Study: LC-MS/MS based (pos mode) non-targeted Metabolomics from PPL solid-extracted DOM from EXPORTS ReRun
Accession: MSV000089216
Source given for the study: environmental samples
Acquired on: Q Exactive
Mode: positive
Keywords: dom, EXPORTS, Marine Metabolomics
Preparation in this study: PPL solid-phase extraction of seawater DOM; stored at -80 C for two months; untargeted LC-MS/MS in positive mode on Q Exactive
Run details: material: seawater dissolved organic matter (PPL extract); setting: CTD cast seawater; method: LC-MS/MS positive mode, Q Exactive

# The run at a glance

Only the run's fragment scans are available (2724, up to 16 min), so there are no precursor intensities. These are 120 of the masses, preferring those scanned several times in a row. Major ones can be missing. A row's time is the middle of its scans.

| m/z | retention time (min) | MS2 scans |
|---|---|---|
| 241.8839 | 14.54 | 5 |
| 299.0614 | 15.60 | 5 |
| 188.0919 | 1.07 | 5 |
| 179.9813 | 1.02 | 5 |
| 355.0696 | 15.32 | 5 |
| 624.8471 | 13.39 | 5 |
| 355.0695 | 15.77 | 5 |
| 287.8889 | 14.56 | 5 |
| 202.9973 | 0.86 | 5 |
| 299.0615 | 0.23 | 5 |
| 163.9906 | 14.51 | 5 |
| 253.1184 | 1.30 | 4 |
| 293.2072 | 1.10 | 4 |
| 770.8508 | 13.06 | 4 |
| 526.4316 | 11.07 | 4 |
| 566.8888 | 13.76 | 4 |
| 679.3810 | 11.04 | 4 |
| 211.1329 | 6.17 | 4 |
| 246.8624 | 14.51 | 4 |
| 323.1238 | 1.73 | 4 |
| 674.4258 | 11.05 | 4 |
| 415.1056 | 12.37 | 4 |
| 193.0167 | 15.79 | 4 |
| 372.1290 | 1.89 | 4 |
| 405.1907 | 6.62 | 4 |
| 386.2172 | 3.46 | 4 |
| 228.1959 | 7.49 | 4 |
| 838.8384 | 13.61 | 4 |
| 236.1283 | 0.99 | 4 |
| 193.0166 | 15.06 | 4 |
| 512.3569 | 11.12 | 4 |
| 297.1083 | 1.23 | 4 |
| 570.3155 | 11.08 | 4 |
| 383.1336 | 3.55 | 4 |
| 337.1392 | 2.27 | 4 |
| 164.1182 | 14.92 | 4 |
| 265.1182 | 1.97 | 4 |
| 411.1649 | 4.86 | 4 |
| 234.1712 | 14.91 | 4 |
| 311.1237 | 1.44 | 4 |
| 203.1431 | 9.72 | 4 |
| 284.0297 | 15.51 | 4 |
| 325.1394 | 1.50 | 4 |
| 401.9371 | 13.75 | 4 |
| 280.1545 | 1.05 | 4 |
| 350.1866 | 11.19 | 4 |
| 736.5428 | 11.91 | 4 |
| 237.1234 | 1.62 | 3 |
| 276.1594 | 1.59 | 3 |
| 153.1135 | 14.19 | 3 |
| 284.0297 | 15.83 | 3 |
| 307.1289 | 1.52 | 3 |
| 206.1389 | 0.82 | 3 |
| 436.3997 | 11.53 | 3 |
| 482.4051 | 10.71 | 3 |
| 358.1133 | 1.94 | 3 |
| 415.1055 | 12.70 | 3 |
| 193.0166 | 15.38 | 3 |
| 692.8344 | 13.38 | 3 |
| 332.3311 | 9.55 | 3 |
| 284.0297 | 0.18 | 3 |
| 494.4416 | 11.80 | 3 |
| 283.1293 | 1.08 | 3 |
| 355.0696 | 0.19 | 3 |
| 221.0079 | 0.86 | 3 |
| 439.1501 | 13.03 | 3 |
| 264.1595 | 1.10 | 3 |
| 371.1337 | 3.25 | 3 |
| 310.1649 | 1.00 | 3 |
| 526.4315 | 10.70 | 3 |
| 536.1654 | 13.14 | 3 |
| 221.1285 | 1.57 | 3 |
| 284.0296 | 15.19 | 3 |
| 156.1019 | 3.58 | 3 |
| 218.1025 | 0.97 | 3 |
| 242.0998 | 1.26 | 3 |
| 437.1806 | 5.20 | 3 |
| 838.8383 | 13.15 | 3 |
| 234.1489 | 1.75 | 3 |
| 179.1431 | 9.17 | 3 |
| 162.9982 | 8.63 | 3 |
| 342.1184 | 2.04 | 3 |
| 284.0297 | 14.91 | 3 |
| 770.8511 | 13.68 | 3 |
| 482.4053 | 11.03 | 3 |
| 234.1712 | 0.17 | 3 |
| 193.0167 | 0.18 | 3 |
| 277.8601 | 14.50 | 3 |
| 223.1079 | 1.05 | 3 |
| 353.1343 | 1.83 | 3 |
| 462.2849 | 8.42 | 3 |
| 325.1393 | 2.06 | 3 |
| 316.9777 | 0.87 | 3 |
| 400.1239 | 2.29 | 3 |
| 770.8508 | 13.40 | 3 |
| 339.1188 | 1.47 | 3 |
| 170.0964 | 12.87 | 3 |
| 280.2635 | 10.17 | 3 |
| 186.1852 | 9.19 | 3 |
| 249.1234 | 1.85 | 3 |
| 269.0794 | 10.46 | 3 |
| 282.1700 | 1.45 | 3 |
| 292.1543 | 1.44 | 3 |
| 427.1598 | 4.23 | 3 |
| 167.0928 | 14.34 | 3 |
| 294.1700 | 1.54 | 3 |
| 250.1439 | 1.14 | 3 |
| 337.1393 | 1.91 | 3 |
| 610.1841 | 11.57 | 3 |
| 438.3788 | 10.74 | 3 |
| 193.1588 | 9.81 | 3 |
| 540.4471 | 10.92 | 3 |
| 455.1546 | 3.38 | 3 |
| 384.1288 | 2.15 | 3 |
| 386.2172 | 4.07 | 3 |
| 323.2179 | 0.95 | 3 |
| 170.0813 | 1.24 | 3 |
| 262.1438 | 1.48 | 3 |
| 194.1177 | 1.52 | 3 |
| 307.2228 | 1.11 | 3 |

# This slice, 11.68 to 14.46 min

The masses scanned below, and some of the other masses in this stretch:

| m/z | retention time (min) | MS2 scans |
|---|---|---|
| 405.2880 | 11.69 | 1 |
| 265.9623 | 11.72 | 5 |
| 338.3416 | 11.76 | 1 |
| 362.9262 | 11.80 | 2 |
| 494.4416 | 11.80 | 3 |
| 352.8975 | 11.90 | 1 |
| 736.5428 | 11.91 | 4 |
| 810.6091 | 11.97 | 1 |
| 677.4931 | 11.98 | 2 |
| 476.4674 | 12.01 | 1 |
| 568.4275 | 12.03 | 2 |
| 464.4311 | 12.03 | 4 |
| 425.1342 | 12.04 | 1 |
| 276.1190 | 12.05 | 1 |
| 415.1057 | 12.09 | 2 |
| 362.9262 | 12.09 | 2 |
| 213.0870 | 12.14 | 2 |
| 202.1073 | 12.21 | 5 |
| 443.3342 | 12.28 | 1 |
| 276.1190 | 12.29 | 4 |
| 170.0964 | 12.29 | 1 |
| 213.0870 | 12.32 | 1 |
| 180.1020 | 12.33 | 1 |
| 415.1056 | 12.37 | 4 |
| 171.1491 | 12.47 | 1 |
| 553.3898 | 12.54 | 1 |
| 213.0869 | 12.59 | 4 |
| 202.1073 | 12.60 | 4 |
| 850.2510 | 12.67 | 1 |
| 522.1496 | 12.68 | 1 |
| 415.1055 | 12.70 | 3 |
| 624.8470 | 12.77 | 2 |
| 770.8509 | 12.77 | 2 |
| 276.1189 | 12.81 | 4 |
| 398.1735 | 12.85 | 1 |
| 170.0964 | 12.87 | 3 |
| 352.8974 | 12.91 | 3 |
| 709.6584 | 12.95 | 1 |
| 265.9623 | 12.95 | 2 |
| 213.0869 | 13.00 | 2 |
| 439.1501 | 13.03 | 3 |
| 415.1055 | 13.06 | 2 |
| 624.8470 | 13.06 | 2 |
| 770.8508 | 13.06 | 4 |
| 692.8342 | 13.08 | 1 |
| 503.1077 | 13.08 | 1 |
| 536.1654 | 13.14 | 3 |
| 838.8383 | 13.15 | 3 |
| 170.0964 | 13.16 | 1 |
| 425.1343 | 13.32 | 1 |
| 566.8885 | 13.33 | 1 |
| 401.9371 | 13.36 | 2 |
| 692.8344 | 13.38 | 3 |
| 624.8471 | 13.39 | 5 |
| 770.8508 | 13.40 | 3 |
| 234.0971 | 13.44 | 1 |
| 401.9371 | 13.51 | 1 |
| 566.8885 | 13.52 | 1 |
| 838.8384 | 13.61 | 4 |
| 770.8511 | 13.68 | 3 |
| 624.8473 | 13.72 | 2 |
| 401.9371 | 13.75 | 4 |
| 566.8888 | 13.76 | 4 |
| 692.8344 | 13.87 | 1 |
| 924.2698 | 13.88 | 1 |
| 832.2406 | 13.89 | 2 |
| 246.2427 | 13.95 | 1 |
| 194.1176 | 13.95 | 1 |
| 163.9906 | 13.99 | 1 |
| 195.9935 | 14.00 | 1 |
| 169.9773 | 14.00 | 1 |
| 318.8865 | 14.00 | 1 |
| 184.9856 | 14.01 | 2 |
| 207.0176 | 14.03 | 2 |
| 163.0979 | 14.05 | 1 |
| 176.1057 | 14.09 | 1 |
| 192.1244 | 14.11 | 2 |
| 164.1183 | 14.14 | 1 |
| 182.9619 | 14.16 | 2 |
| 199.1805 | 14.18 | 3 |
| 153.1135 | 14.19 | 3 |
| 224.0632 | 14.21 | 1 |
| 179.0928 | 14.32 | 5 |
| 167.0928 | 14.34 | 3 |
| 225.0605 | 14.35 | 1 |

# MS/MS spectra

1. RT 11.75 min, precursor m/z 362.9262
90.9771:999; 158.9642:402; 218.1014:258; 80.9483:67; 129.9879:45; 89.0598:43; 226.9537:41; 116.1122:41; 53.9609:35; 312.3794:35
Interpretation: Reads as salt cluster ion.

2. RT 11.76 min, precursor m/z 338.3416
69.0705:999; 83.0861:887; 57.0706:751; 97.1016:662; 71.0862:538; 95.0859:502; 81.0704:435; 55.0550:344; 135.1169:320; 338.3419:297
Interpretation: Ion C22H44NO+, likely [M+H]+ of C22H43NO; structure open.
Peaks:
- 55.0550 C4H7+
- 57.0706 C4H9+
- 69.0705 C5H9+
- 71.0862 C5H11+
- 81.0704 C6H9+
- 83.0861 C6H11+
- 95.0859 C7H11+
- 97.1016 C7H13+
- 135.1169 C10H15+
- 338.3419 C22H44NO+ (precursor)

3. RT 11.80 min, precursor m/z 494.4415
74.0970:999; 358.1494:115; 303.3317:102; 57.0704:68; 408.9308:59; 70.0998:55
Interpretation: By mass alone: 74.0970 C4H12N+, 57.0704 C4H9+.

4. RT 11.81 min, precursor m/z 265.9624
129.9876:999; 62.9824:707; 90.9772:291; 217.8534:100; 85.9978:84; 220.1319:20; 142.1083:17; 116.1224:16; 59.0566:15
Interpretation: Reads as inorganic or metal-containing ion.

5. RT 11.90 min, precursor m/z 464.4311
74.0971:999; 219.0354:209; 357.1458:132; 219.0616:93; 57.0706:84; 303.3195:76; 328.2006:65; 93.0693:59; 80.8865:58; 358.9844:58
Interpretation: Composition C26H58NO5+; not identified further. This scan alone may not settle the call.
Peaks:
- 57.0706 C4H9+
- 93.0693 C7H9+

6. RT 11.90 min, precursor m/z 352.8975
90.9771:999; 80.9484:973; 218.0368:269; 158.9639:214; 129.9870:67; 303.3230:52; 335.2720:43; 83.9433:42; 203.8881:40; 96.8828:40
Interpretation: Reads as inorganic or metal-containing ion.

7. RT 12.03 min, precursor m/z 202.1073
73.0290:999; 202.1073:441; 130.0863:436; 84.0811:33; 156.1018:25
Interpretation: Composition C9H16NO4+; not identified further. Class: Carboxylic acids and derivatives.
Peaks:
- 73.0290 C3H5O2+
- 130.0863 C6H12NO2+ loss of C3H4O2
- 202.1073 C9H16NO4+ (precursor)

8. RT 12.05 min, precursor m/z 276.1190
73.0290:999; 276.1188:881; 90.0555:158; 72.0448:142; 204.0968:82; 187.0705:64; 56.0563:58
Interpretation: Composition C10H18N3O6+; not identified further.
Peaks:
- 72.0448 C3H6NO+
- 73.0290 C3H5O2+
- 90.0555 C3H8NO2+
- 276.1188 C10H18N3O6+ (precursor)

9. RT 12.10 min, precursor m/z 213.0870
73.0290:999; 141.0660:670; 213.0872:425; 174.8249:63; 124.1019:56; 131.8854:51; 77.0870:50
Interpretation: Ion C9H13N2O4+, likely [M+H]+ of C9H12N2O4; structure open.
Peaks:
- 73.0290 C3H5O2+
- 141.0660 C6H9N2O2+ loss of C3H4O2
- 213.0872 C9H13N2O4+ (precursor)

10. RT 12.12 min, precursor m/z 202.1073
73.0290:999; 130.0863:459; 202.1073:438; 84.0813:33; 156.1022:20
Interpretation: Composition C9H16NO4+; not identified further. Class: Carboxylic acids and derivatives.
Peaks:
- 73.0290 C3H5O2+
- 130.0863 C6H12NO2+ loss of C3H4O2
- 202.1073 C9H16NO4+ (precursor)

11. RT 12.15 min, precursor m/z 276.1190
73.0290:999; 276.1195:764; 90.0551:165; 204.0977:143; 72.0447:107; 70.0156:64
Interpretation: Composition C10H18N3O6+; not identified further.
Peaks:
- 72.0447 C3H6NO+
- 73.0290 C3H5O2+
- 90.0551 C3H8NO2+
- 204.0977 C7H14N3O4+ loss of C3H4O2
- 276.1195 C10H18N3O6+ (precursor)

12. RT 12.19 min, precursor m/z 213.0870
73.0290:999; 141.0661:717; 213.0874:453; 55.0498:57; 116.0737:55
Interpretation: Composition C9H13N2O4+; not identified further.
Peaks:
- 73.0290 C3H5O2+
- 141.0661 C6H9N2O2+ loss of C3H4O2
- 213.0874 C9H13N2O4+ (precursor)

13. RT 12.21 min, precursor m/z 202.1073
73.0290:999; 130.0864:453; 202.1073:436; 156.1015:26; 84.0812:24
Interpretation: Composition C9H16NO4+; not identified further.
Peaks:
- 73.0290 C3H5O2+
- 130.0864 C6H12NO2+ loss of C3H4O2
- 202.1073 C9H16NO4+ (precursor)

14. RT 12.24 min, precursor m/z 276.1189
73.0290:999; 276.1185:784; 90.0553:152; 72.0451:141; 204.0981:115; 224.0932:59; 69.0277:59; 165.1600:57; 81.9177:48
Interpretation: Composition C10H18N3O6+; not identified further.
Peaks:
- 72.0451 C3H6NO+
- 73.0290 C3H5O2+
- 90.0553 C3H8NO2+
- 204.0981 C7H14N3O4+ loss of C3H4O2
- 276.1185 C10H18N3O6+ (precursor)

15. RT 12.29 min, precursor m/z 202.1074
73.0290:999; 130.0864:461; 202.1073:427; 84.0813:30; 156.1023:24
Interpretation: Composition C9H16NO4+; not identified further.
Peaks:
- 73.0290 C3H5O2+
- 130.0864 C6H12NO2+ loss of C3H4O2
- 202.1073 C9H16NO4+ (precursor)

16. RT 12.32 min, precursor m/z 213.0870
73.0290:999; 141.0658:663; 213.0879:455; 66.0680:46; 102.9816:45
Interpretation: Ion C9H13N2O4+, likely [M+H]+ of C9H12N2O4; structure open.
Peaks:
- 73.0290 C3H5O2+
- 141.0658 C6H9N2O2+ loss of C3H4O2
- 213.0879 C9H13N2O4+ (precursor)

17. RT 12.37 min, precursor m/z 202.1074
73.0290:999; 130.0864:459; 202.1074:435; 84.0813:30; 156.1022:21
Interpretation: Composition C9H16NO4+; not identified further.
Peaks:
- 73.0290 C3H5O2+
- 130.0864 C6H12NO2+ loss of C3H4O2
- 202.1074 C9H16NO4+ (precursor)

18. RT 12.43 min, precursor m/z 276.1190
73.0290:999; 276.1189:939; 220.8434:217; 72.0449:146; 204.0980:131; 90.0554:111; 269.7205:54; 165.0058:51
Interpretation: Composition C10H18N3O6+; not identified further.
Peaks:
- 72.0449 C3H6NO+
- 73.0290 C3H5O2+
- 90.0554 C3H8NO2+
- 204.0980 C7H14N3O4+ loss of C3H4O2
- 276.1189 C10H18N3O6+ (precursor)

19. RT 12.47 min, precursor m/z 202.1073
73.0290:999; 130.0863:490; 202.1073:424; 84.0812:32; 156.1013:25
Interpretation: Composition C9H16NO4+; not identified further.
Peaks:
- 73.0290 C3H5O2+
- 130.0863 C6H12NO2+ loss of C3H4O2
- 202.1073 C9H16NO4+ (precursor)

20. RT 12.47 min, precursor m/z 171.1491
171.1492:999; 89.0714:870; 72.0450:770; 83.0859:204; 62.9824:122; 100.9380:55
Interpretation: Ion C9H19N2O+, likely [M+H]+ of C9H18N2O; structure open.
Chance of each structure for C9H18N2O [M+H]+:
- 0.28 3-Cyclohexyl-1,1-dimethylurea, CN(C)C(=O)NC1CCCCC1
- 0.04 3-(cyclohexylamino)propanamide, NC(=O)CCNC1CCCCC1
- 0.68 other
Peaks:
- 72.0450 C3H6NO+ loss of C6H13N
- 83.0859 C6H11+ loss of C3H8N2O
- 89.0714 C3H9N2O+ loss of C6H10
- 171.1492 C9H19N2O+ (precursor)

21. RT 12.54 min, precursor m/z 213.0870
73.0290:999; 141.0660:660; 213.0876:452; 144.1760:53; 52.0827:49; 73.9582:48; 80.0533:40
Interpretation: Ion C9H13N2O4+, likely [M+H]+ of C9H12N2O4; structure open.
Peaks:
- 73.0290 C3H5O2+
- 141.0660 C6H9N2O2+ loss of C3H4O2
- 213.0876 C9H13N2O4+ (precursor)

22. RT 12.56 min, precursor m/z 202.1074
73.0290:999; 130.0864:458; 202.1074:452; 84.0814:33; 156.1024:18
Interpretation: Composition C9H16NO4+; not identified further. Class: Carboxylic acids and derivatives.
Peaks:
- 73.0290 C3H5O2+
- 130.0864 C6H12NO2+ loss of C3H4O2
- 202.1074 C9H16NO4+ (precursor)

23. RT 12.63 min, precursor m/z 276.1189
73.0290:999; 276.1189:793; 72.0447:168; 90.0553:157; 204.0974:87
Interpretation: Composition C10H18N3O6+; not identified further.
Peaks:
- 72.0447 C3H6NO+
- 73.0290 C3H5O2+
- 90.0553 C3H8NO2+
- 276.1189 C10H18N3O6+ (precursor)

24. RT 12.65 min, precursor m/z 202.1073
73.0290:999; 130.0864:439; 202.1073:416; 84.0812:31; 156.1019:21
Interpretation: Composition C9H16NO4+; not identified further.
Peaks:
- 73.0290 C3H5O2+
- 130.0864 C6H12NO2+ loss of C3H4O2
- 202.1073 C9H16NO4+ (precursor)

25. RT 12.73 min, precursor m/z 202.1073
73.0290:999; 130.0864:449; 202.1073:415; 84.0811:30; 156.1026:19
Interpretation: Composition C9H16NO4+; not identified further. Class: Carboxylic acids and derivatives.
Peaks:
- 73.0290 C3H5O2+
- 130.0864 C6H12NO2+ loss of C3H4O2
- 202.1073 C9H16NO4+ (precursor)

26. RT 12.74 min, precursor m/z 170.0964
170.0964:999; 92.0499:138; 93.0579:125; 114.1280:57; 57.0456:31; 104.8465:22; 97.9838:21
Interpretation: Composition C12H12N+; not identified further.
Peaks:
- 92.0499 C6H6N+ loss of C6H6
- 93.0579 C6H7N+•
- 170.0964 C12H12N+ (precursor)

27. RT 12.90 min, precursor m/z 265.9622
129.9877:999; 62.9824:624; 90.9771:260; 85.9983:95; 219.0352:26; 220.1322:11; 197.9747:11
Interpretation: Reads as inorganic or metal-containing ion.

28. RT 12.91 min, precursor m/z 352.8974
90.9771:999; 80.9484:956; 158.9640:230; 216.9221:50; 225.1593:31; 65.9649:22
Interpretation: Reads as inorganic or metal-containing ion.

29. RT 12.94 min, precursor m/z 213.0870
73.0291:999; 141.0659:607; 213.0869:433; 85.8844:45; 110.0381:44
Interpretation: Ion C9H13N2O4+, likely [M+H]+ of C9H12N2O4; structure open.
Peaks:
- 73.0291 C3H5O2+
- 141.0659 C6H9N2O2+ loss of C3H4O2
- 213.0869 C9H13N2O4+ (precursor)

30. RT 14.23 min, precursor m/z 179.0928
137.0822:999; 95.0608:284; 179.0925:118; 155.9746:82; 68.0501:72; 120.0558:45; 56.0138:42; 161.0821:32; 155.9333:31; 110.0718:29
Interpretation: Composition C8H11N4O+; not identified further.
Peaks:
- 56.0138 C2H2NO+
- 68.0501 C4H6N+
- 95.0608 C5H7N2+ loss of C3H4N2O
- 120.0558 C6H6N3+ loss of C2H5NO
- 137.0822 C6H9N4+ loss of C2H2O
- 179.0925 C8H11N4O+ (precursor)

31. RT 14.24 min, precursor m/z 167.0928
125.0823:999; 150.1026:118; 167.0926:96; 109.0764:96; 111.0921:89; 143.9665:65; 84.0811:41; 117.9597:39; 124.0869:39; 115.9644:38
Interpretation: Ion C7H11N4O+, likely [M+H]+ of C7H10N4O; structure open.
Chance of each structure for C7H10N4O [M+H]+:
- 0.06 CC(=O)Nc1nc(C)nc(C)n1 (in silico)
- 0.05 CC(=O)Nc1nnc(C)c(C)n1 (in silico)
- 0.04 N-[6-(methylamino)pyrimidin-4-yl]acetamide, CNc1cc(NC(C)=O)ncn1
- 0.85 other
Peaks:
- 84.0811 C5H10N+ loss of C2HN3O
- 109.0764 C6H9N2+ loss of CH2N2O
- 111.0921 C6H11N2+ loss of CN2O
- 125.0823 C5H9N4+ loss of C2H2O
- 167.0926 C7H11N4O+ (precursor)

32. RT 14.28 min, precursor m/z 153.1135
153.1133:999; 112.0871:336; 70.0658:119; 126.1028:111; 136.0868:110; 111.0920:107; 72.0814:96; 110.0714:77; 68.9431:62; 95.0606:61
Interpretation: Composition C7H13N4+; not identified further.
Peaks:
- 70.0658 C4H8N+ loss of C3H5N3
- 72.0814 C4H10N+ loss of C3H3N3
- 95.0606 C5H7N2+ loss of C2H6N2
- 110.0714 C5H8N3+ loss of C2H5N
- 111.0920 C6H11N2+ loss of CH2N2
- 112.0871 C5H10N3+ loss of C2H3N
- 126.1028 C6H12N3+ loss of HCN
- 136.0868 C7H10N3+ loss of NH3
- 153.1133 C7H13N4+ (precursor)

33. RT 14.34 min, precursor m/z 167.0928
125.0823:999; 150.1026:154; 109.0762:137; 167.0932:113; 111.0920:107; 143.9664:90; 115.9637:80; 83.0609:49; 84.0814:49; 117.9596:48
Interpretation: Ion C7H11N4O+, likely [M+H]+ of C7H10N4O; structure open.
Peaks:
- 83.0609 C4H7N2+ loss of C3H4N2O
- 84.0814 C5H10N+ loss of C2HN3O
- 109.0762 C6H9N2+ loss of CH2N2O
- 111.0920 C6H11N2+ loss of CN2O
- 125.0823 C5H9N4+ loss of C2H2O
- 167.0932 C7H11N4O+ (precursor)

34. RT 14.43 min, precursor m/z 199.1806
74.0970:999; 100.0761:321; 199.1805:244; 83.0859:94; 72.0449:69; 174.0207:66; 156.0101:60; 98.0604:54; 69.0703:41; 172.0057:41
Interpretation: Ion C11H23N2O+, likely [M+H]+ of C11H22N2O; structure open.
Chance of each structure for C11H22N2O [M+H]+:
- 0.20 3-cyclohexyl-1,1-diethylurea, CCN(CC)C(=O)NC1CCCCC1
- 0.80 other
Peaks:
- 69.0703 C5H9+
- 72.0449 C3H6NO+
- 74.0970 C4H12N+
- 83.0859 C6H11+
- 98.0604 C5H8NO+
- 100.0761 C5H10NO+ loss of C6H13N
- 199.1805 C11H23N2O+ (precursor)

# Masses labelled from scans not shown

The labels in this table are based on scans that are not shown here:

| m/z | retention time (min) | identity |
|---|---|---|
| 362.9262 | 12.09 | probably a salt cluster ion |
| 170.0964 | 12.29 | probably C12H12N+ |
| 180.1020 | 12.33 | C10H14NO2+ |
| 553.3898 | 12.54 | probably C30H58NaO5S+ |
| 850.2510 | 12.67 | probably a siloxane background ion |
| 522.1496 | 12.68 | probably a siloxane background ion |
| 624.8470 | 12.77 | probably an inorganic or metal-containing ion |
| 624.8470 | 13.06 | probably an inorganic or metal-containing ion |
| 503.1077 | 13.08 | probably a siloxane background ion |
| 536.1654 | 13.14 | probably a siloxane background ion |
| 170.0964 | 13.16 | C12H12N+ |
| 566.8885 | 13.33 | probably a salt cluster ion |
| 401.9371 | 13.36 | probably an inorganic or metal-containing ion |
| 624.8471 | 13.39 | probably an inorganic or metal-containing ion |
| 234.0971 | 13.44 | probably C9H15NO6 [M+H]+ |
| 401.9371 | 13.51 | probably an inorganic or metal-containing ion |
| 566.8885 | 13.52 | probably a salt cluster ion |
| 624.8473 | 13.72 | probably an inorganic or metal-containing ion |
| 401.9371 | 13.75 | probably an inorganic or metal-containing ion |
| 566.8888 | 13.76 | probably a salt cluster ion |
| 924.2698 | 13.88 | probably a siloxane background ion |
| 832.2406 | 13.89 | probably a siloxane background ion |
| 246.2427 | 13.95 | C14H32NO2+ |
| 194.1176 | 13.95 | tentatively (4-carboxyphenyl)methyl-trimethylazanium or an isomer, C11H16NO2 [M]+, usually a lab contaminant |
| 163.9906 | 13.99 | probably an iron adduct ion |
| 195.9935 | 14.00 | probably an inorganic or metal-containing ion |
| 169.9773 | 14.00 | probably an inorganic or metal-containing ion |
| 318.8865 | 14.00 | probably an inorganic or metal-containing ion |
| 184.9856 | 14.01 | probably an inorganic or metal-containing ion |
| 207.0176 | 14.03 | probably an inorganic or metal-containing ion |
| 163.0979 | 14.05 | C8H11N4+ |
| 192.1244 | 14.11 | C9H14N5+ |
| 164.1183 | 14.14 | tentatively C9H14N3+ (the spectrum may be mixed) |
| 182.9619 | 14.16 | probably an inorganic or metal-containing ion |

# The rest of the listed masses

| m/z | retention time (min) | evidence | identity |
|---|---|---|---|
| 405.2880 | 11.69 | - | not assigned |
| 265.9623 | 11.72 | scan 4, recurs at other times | probably an inorganic or metal-containing ion (perhaps background, or a peak's tail) |
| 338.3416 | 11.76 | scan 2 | probably C22H43NO [M+H]+ |
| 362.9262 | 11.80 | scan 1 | probably a salt cluster ion |
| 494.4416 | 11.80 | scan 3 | not assigned |
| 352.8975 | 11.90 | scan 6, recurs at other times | probably an inorganic or metal-containing ion (perhaps background, or a peak's tail) |
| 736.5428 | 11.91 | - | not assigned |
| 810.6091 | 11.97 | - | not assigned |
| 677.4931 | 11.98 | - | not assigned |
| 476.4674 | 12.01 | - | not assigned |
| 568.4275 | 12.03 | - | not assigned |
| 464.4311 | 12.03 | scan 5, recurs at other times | probably C26H58NO5+ (perhaps background, or a peak's tail) |
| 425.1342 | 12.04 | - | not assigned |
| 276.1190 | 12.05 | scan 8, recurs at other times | C10H18N3O6+ (perhaps background, or a peak's tail) |
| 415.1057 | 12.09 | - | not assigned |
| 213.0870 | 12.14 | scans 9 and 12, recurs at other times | probably C9H12N2O4 [M+H]+ (perhaps background, or a peak's tail) |
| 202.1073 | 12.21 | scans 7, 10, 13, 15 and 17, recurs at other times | C9H16NO4+ (perhaps background, or a peak's tail) |
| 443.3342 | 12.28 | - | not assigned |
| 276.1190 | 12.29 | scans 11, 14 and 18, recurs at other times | C10H18N3O6+ (perhaps background, or a peak's tail) |
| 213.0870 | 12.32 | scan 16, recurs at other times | probably C9H12N2O4 [M+H]+ (perhaps background, or a peak's tail) |
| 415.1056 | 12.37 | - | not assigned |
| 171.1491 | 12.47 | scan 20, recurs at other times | probably C9H18N2O [M+H]+ (perhaps background, or a peak's tail) |
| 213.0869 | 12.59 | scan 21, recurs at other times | probably C9H12N2O4 [M+H]+ (perhaps background, or a peak's tail) |
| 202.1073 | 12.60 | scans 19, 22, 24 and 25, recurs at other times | C9H16NO4+ (perhaps background, or a peak's tail) |
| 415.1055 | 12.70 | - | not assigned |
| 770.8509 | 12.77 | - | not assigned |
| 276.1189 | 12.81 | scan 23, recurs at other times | C10H18N3O6+ (perhaps background, or a peak's tail) |
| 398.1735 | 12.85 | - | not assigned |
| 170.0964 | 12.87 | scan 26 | C12H12N+ |
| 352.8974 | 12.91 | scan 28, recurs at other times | probably an inorganic or metal-containing ion (perhaps background, or a peak's tail) |
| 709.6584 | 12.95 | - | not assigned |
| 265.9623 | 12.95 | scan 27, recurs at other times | probably an inorganic or metal-containing ion (perhaps background, or a peak's tail) |
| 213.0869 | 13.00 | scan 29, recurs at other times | probably C9H12N2O4 [M+H]+ (perhaps background, or a peak's tail) |
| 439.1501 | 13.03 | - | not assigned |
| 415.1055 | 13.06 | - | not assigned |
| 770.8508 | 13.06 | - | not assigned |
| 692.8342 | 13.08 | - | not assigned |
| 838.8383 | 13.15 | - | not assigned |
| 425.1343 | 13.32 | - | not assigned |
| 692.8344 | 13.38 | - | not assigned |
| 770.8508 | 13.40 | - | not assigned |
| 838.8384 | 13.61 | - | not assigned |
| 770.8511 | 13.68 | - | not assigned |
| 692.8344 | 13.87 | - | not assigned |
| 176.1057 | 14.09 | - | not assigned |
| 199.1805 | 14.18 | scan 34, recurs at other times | probably C11H22N2O [M+H]+ (perhaps background, or a peak's tail) |
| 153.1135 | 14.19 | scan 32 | C7H13N4+ |
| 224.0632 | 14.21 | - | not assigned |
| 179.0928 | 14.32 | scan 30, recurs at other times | C8H11N4O+ (perhaps background, or a peak's tail) |
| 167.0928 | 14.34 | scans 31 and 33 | probably C7H10N4O [M+H]+ |
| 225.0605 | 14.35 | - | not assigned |